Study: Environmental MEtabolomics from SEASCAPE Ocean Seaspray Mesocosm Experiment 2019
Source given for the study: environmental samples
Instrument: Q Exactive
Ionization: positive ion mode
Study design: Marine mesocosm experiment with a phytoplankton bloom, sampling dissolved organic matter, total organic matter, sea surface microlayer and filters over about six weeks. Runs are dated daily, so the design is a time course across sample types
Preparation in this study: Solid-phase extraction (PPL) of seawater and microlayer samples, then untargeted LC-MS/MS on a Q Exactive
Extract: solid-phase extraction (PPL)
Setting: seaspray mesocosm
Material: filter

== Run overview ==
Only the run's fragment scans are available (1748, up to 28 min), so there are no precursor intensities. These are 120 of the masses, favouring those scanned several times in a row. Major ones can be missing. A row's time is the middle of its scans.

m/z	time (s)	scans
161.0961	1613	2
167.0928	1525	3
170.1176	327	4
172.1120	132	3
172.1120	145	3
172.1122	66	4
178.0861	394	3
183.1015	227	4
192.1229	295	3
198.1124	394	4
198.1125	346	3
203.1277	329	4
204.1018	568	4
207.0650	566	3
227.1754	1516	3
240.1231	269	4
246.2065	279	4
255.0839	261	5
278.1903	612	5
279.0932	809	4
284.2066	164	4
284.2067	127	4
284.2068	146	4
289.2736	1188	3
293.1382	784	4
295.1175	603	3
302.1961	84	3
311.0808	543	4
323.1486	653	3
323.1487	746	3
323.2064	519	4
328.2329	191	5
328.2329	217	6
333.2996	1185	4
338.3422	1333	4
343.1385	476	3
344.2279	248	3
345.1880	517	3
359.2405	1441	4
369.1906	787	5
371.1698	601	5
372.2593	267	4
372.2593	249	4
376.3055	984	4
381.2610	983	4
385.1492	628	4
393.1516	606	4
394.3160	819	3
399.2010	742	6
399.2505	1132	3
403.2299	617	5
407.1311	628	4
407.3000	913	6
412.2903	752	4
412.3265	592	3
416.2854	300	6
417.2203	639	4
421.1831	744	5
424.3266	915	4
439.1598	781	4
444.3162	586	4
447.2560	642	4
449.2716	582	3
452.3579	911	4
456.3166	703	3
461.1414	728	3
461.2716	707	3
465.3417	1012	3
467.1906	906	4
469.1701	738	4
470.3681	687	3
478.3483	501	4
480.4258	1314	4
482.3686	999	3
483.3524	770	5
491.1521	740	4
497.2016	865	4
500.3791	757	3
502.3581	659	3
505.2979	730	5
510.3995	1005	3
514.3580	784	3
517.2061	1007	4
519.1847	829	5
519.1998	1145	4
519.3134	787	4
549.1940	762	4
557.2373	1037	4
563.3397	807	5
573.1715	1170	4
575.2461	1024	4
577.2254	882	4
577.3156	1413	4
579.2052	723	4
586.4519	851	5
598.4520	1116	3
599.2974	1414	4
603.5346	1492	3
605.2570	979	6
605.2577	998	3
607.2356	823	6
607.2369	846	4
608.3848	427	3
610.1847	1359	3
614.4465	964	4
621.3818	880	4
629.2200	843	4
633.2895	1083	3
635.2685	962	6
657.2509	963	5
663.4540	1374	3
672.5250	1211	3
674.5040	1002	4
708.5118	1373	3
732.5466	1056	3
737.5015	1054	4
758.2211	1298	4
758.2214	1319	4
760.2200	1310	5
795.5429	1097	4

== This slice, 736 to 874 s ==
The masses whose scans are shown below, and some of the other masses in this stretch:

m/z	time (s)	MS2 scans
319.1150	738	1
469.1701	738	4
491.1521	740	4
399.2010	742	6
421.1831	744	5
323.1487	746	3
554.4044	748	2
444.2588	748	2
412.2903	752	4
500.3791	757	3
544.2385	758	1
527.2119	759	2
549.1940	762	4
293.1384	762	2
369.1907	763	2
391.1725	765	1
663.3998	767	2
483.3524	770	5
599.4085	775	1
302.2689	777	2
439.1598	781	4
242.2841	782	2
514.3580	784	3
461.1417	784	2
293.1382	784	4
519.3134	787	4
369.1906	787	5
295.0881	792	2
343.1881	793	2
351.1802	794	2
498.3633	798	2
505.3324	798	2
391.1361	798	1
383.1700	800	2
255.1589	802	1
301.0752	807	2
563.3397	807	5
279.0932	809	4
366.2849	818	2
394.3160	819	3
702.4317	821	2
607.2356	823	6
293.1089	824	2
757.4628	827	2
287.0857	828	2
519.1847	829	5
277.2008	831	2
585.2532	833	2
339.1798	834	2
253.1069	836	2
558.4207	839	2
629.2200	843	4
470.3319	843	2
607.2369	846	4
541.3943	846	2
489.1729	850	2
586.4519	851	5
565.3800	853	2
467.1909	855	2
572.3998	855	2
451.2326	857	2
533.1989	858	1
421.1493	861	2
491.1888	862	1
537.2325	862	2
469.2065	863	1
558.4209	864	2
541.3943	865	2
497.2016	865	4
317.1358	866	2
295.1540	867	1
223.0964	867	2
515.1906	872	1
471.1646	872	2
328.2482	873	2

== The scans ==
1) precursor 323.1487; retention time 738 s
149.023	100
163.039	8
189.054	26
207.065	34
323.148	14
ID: Composition C17H23O6+; not identified further. Possibly formed in the source. Confidence 0.93.

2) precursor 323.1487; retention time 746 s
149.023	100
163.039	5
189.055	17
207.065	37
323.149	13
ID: Composition C17H23O6+; not identified further. Confidence 0.93. Class: Benzene and substituted derivatives.

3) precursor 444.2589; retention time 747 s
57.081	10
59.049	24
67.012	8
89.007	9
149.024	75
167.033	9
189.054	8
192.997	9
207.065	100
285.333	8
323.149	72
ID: C22H38NO8+; most likely C22H34O8 as [M+NH4]+. No structure assigned. Confidence 0.94. Class: Benzene and substituted derivatives.

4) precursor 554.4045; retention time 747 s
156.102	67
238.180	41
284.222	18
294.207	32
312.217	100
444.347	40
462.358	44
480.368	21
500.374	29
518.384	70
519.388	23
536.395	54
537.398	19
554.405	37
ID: Composition C31H56NO7+; not identified further. Confidence 0.91.

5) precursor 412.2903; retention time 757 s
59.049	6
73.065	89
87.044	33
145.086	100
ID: Tentative composition C19H42NO8+. Confidence 0.81.

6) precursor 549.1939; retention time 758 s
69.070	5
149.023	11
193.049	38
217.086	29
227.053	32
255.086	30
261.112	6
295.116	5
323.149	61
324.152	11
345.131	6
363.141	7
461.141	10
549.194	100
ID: C25H34NaO12+; most likely C25H34O12 as [M+Na]+. No structure assigned. Confidence 0.91.

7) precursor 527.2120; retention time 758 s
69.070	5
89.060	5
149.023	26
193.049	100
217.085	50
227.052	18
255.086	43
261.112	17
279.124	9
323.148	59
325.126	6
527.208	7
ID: Appears at about the same time as scan 6, and the two masses fit one molecule, C25H34O12, as [M+Na]+ there and [M+H]+ here. So this ion is probably C25H35O12+.

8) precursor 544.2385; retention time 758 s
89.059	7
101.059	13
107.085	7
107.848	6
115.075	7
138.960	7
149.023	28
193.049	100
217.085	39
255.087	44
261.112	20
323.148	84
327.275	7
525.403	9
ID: Elutes with scan 6, and together they fit one molecule, C25H34O12, as [M+Na]+ there and [M+NH4]+ here. That would make the ion C25H38NO12+.

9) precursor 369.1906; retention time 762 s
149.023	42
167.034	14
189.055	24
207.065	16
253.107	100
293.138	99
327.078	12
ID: C19H29O7+; most likely C19H28O7 as [M+H]+. No structure assigned. Confidence 0.84.

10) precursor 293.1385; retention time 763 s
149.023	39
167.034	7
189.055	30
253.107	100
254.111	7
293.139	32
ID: Tentative composition C16H21O5+. Confidence 0.78.

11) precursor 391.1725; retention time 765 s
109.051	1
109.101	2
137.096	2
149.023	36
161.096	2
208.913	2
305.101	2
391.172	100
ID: Comes out with scan 9, and the two masses fit one molecule, C19H28O7, as [M+H]+ there and [M+Na]+ here. So this ion is probably C19H28NaO7+.

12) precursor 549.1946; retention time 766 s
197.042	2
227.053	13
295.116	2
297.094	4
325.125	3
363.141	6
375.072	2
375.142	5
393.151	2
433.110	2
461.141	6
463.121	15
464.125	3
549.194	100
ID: C25H34NaO12+; most likely C25H34O12 as [M+Na]+. No structure assigned. Confidence 0.97.

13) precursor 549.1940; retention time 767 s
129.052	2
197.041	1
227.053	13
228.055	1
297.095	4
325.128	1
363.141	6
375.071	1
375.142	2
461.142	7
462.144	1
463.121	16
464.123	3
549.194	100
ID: C25H34NaO12+; most likely C25H34O12 as [M+Na]+. No structure assigned. Confidence 0.97.

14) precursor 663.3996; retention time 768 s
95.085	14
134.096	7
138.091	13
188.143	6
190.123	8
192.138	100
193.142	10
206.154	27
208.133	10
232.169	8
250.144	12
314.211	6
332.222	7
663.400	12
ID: By mass alone: 138.091 C8H12NO+, 134.096 C9H12N+, 95.085 C7H11+. Formula candidates: C39H55N2O7+, score 0.28. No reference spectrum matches.

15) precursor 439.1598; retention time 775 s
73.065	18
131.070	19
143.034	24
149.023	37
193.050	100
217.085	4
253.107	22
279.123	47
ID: Composition C21H27O10+; not identified further. Confidence 0.99.

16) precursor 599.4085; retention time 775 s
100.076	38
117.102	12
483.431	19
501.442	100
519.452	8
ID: C32H59N2O6S+; most likely C32H58N2O6S as [M+H]+. No structure assigned. Confidence 0.82.
Structure candidates for C32H58N2O6S [M+H]+, most likely first: CC(=O)NCCCNC1CCC2(C)C(C1)CC(O)C1C2CCC2(C)C(C(C)CCC(OS(=O)(=O)O)C(C)C)CCC12 (in silico), p=0.14; something else, p=0.86

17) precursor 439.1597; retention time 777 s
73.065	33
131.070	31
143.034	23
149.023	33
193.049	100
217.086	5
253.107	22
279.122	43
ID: Composition C21H27O10+; not identified further. Confidence 0.99.

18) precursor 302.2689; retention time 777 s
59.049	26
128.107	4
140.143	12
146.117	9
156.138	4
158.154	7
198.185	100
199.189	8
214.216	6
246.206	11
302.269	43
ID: Composition C17H36NO3+; not identified further. Confidence 0.93.

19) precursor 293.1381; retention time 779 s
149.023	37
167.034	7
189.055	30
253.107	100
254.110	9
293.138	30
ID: Tentative composition C16H21O5+. Confidence 0.78.

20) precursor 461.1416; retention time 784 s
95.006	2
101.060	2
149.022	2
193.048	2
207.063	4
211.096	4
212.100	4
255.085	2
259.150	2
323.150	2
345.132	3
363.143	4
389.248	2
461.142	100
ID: C21H26NaO10+; most likely C21H26O10 as [M+Na]+. No structure assigned. Confidence 0.75.
Structure candidates for C21H26O10 [M+Na]+, most likely first: C=C(C)C(=O)OCC(COC(=O)C=CC(=O)O)(COC(=O)C(=C)C)COC(=O)C(=C)C, p=0.10; something else, p=0.90

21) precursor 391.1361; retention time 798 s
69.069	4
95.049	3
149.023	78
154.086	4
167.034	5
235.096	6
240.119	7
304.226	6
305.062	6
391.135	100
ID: Tentative composition C18H24NaO8+. A better scan would help confirm this. Confidence 0.87.

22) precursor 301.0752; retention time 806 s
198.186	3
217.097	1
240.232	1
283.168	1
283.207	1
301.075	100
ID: Tentative composition C14H13N4O2S+.

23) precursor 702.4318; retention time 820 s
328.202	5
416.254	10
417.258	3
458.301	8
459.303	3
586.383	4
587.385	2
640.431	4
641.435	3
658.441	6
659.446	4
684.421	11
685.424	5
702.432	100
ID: Mass differences fit H2O to 684.421, CO2 to 658.441. Tentative composition C38H60N3O9+. Confidence 0.53.

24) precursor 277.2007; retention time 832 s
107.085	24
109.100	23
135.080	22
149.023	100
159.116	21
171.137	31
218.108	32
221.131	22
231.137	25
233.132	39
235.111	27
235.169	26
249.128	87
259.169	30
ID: Tentative composition C14H29O5+. The call may need more than this one scan.

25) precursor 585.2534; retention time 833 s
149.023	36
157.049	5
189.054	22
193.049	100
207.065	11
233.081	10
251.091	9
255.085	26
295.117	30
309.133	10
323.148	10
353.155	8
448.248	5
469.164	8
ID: C28H41O13+; most likely C28H40O13 as [M+H]+. No structure assigned. This ion alone may not settle the call. Confidence 0.71.

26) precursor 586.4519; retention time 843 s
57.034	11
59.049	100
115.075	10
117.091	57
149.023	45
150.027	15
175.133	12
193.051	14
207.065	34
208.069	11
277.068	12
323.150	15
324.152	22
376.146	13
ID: C29H64NO10+; most likely C29H60O10 as [M+NH4]+. No structure assigned. Confidence 0.82. Class: Organooxygen compounds.
Structure candidates for C29H60O10 [M+NH4]+, most likely first: CCOC(C)COC(C)COC(C)COC(C)COC(C)COC(C)COC(C)COC(C)COC(C)CO, p=0.34; CCOCC(C)OCC(C)OCC(C)OCC(C)OCC(C)OCC(C)OCC(C)OCC(C)OCC(C)O, p=0.21; something else, p=0.45

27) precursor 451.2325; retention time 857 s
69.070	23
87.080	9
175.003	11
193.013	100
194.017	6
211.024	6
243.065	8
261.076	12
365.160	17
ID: Tentative composition C24H35O8+. Confidence 0.58.

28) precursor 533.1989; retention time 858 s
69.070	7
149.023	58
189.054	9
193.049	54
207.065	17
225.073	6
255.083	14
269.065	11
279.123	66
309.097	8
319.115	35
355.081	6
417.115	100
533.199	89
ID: Tentative composition C25H34NaO11+. Confidence 0.81.

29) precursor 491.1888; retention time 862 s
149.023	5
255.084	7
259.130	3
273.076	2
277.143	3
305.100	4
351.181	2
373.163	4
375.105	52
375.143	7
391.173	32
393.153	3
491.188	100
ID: Tentative composition C23H32NaO10+. Confidence 0.60.

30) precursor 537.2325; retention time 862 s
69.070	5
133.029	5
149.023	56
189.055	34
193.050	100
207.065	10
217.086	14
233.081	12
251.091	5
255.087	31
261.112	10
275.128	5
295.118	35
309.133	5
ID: Tentative composition C27H37O11+. Confidence 0.84.

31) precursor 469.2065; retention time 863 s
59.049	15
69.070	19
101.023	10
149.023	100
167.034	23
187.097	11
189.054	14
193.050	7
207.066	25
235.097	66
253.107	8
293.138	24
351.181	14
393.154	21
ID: C23H33O10+; most likely C23H32O10 as [M+H]+. No structure assigned. Confidence 0.75.

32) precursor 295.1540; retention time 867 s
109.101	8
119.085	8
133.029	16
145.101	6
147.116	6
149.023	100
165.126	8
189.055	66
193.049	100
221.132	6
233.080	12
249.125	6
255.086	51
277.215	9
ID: C16H23O5+; most likely C16H22O5 as [M+H]+. No structure assigned. Confidence 0.79.

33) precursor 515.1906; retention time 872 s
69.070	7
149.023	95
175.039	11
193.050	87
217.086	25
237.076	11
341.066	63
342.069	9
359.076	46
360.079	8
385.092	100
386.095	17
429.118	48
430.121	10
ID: Tentative composition C27H31O10+. Confidence 0.55.

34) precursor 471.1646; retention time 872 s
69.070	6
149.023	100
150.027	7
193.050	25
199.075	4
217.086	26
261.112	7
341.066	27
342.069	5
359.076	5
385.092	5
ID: Tentative composition C25H27O9+. This ion alone may not settle the call. Confidence 0.74.

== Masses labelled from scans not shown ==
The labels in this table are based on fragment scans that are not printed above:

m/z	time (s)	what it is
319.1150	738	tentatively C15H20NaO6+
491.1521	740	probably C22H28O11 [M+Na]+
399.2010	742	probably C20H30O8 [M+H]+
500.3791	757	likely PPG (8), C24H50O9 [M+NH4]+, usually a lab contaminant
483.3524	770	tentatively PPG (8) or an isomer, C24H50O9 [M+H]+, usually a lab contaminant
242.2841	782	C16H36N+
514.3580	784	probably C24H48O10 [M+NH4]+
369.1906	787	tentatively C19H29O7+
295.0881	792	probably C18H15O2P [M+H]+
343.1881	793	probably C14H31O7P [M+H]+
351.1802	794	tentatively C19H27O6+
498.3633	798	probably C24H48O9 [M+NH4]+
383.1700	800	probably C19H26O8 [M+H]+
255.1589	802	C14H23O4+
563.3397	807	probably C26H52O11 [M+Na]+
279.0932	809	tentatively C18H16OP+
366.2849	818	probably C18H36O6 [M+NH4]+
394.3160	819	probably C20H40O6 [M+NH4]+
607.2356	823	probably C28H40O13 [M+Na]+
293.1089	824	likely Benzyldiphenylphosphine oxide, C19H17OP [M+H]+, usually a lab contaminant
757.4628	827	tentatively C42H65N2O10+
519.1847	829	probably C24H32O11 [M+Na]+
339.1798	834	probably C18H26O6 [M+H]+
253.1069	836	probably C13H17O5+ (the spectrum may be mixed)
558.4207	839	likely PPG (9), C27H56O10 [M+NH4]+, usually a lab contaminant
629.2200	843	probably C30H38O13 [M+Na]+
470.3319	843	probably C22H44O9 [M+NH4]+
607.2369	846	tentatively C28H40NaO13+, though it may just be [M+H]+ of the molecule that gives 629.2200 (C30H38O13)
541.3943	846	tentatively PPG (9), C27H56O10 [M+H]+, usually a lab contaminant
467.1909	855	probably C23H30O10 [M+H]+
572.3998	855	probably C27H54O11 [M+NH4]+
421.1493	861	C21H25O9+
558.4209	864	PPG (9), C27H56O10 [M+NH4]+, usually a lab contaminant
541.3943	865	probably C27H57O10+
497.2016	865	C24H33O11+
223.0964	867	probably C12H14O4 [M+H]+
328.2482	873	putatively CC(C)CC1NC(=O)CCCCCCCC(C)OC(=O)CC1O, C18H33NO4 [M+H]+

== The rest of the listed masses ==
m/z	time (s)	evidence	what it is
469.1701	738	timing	probably [M+H]+ of the molecule that gives 491.1521 (C22H28O11)
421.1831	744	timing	probably [M+Na]+ of the molecule that gives 399.2010 (C20H30O8)
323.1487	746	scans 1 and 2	C17H23O6+
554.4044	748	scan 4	C31H56NO7+
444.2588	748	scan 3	probably C22H34O8 [M+NH4]+
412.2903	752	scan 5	tentatively C19H42NO8+
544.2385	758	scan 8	probably C25H34O12 [M+NH4]+
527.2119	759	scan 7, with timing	probably [M+H]+ of the molecule that gives 544.2385 (C25H34O12)
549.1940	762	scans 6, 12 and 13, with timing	probably [M+Na]+ of the molecule that gives 544.2385 (C25H34O12)
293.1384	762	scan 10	tentatively C16H21O5+
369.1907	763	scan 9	probably C19H28O7 [M+H]+
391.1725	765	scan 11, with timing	probably [M+Na]+ of the molecule that gives 369.1907 (C19H28O7)
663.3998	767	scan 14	unlabelled
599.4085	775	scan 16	probably C32H58N2O6S [M+H]+
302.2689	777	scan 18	C17H36NO3+
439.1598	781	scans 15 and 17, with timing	probably [M+H]+ of the molecule that gives 461.1417 (C21H26O10)
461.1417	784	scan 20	probably C21H26O10 [M+Na]+
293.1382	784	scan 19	tentatively C16H21O5+
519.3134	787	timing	probably [M+Na]+ of the molecule that gives 514.3580 (C24H48O10)
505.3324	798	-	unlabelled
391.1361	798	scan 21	tentatively C18H24NaO8+
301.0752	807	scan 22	tentatively C14H13N4O2S+
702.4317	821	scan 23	tentatively C38H60N3O9+
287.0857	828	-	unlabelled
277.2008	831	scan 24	tentatively C14H29O5+
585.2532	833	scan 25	probably C28H40O13 [M+H]+
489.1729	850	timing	probably [M+Na]+ of the molecule that gives 467.1909 (C23H30O10)
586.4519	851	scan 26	probably C29H60O10 [M+NH4]+
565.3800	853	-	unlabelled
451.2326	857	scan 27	tentatively C24H35O8+
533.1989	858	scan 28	tentatively C25H34NaO11+
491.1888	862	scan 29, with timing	probably [M+Na]+ of the molecule that gives 469.2065 (C23H32O10)
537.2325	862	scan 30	tentatively C27H37O11+
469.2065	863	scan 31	probably C23H32O10 [M+H]+
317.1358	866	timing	probably [M+Na]+ of the molecule that gives 295.1540 (C16H22O5)
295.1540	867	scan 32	probably C16H22O5 [M+H]+
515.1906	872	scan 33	tentatively C27H31O10+
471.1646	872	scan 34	tentatively C25H27O9+

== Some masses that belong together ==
- At 740 s, 2 masses probably come from one molecule, C22H28O11: 491.1521 [M+Na]+ and 469.1701 [M+H]+.
- At 742 s, 2 masses probably come from one molecule, C20H30O8: 399.2010 [M+H]+ and 421.1831 [M+Na]+.
- At 758 s, 3 masses probably come from one molecule, C25H34O12: 544.2385 [M+NH4]+, 527.2119 [M+H]+ and 549.1940 [M+Na]+.
- At 763 s, 2 masses probably come from one molecule, C19H28O7: 369.1907 [M+H]+ and 391.1725 [M+Na]+.
- At 784 s, 2 masses probably come from one molecule, C24H48O10: 514.3580 [M+NH4]+ and 519.3134 [M+Na]+.
- At 784 s, 2 masses probably come from one molecule, C21H26O10: 461.1417 [M+Na]+ and 439.1598 [M+H]+.
- At 855 s, 2 masses probably come from one molecule, C23H30O10: 467.1909 [M+H]+ and 489.1729 [M+Na]+.
- At 863 s, 2 masses probably come from one molecule, C23H32O10: 469.2065 [M+H]+ and 491.1888 [M+Na]+.
- At 867 s, 2 masses probably come from one molecule, C16H22O5: 295.1540 [M+H]+ and 317.1358 [M+Na]+.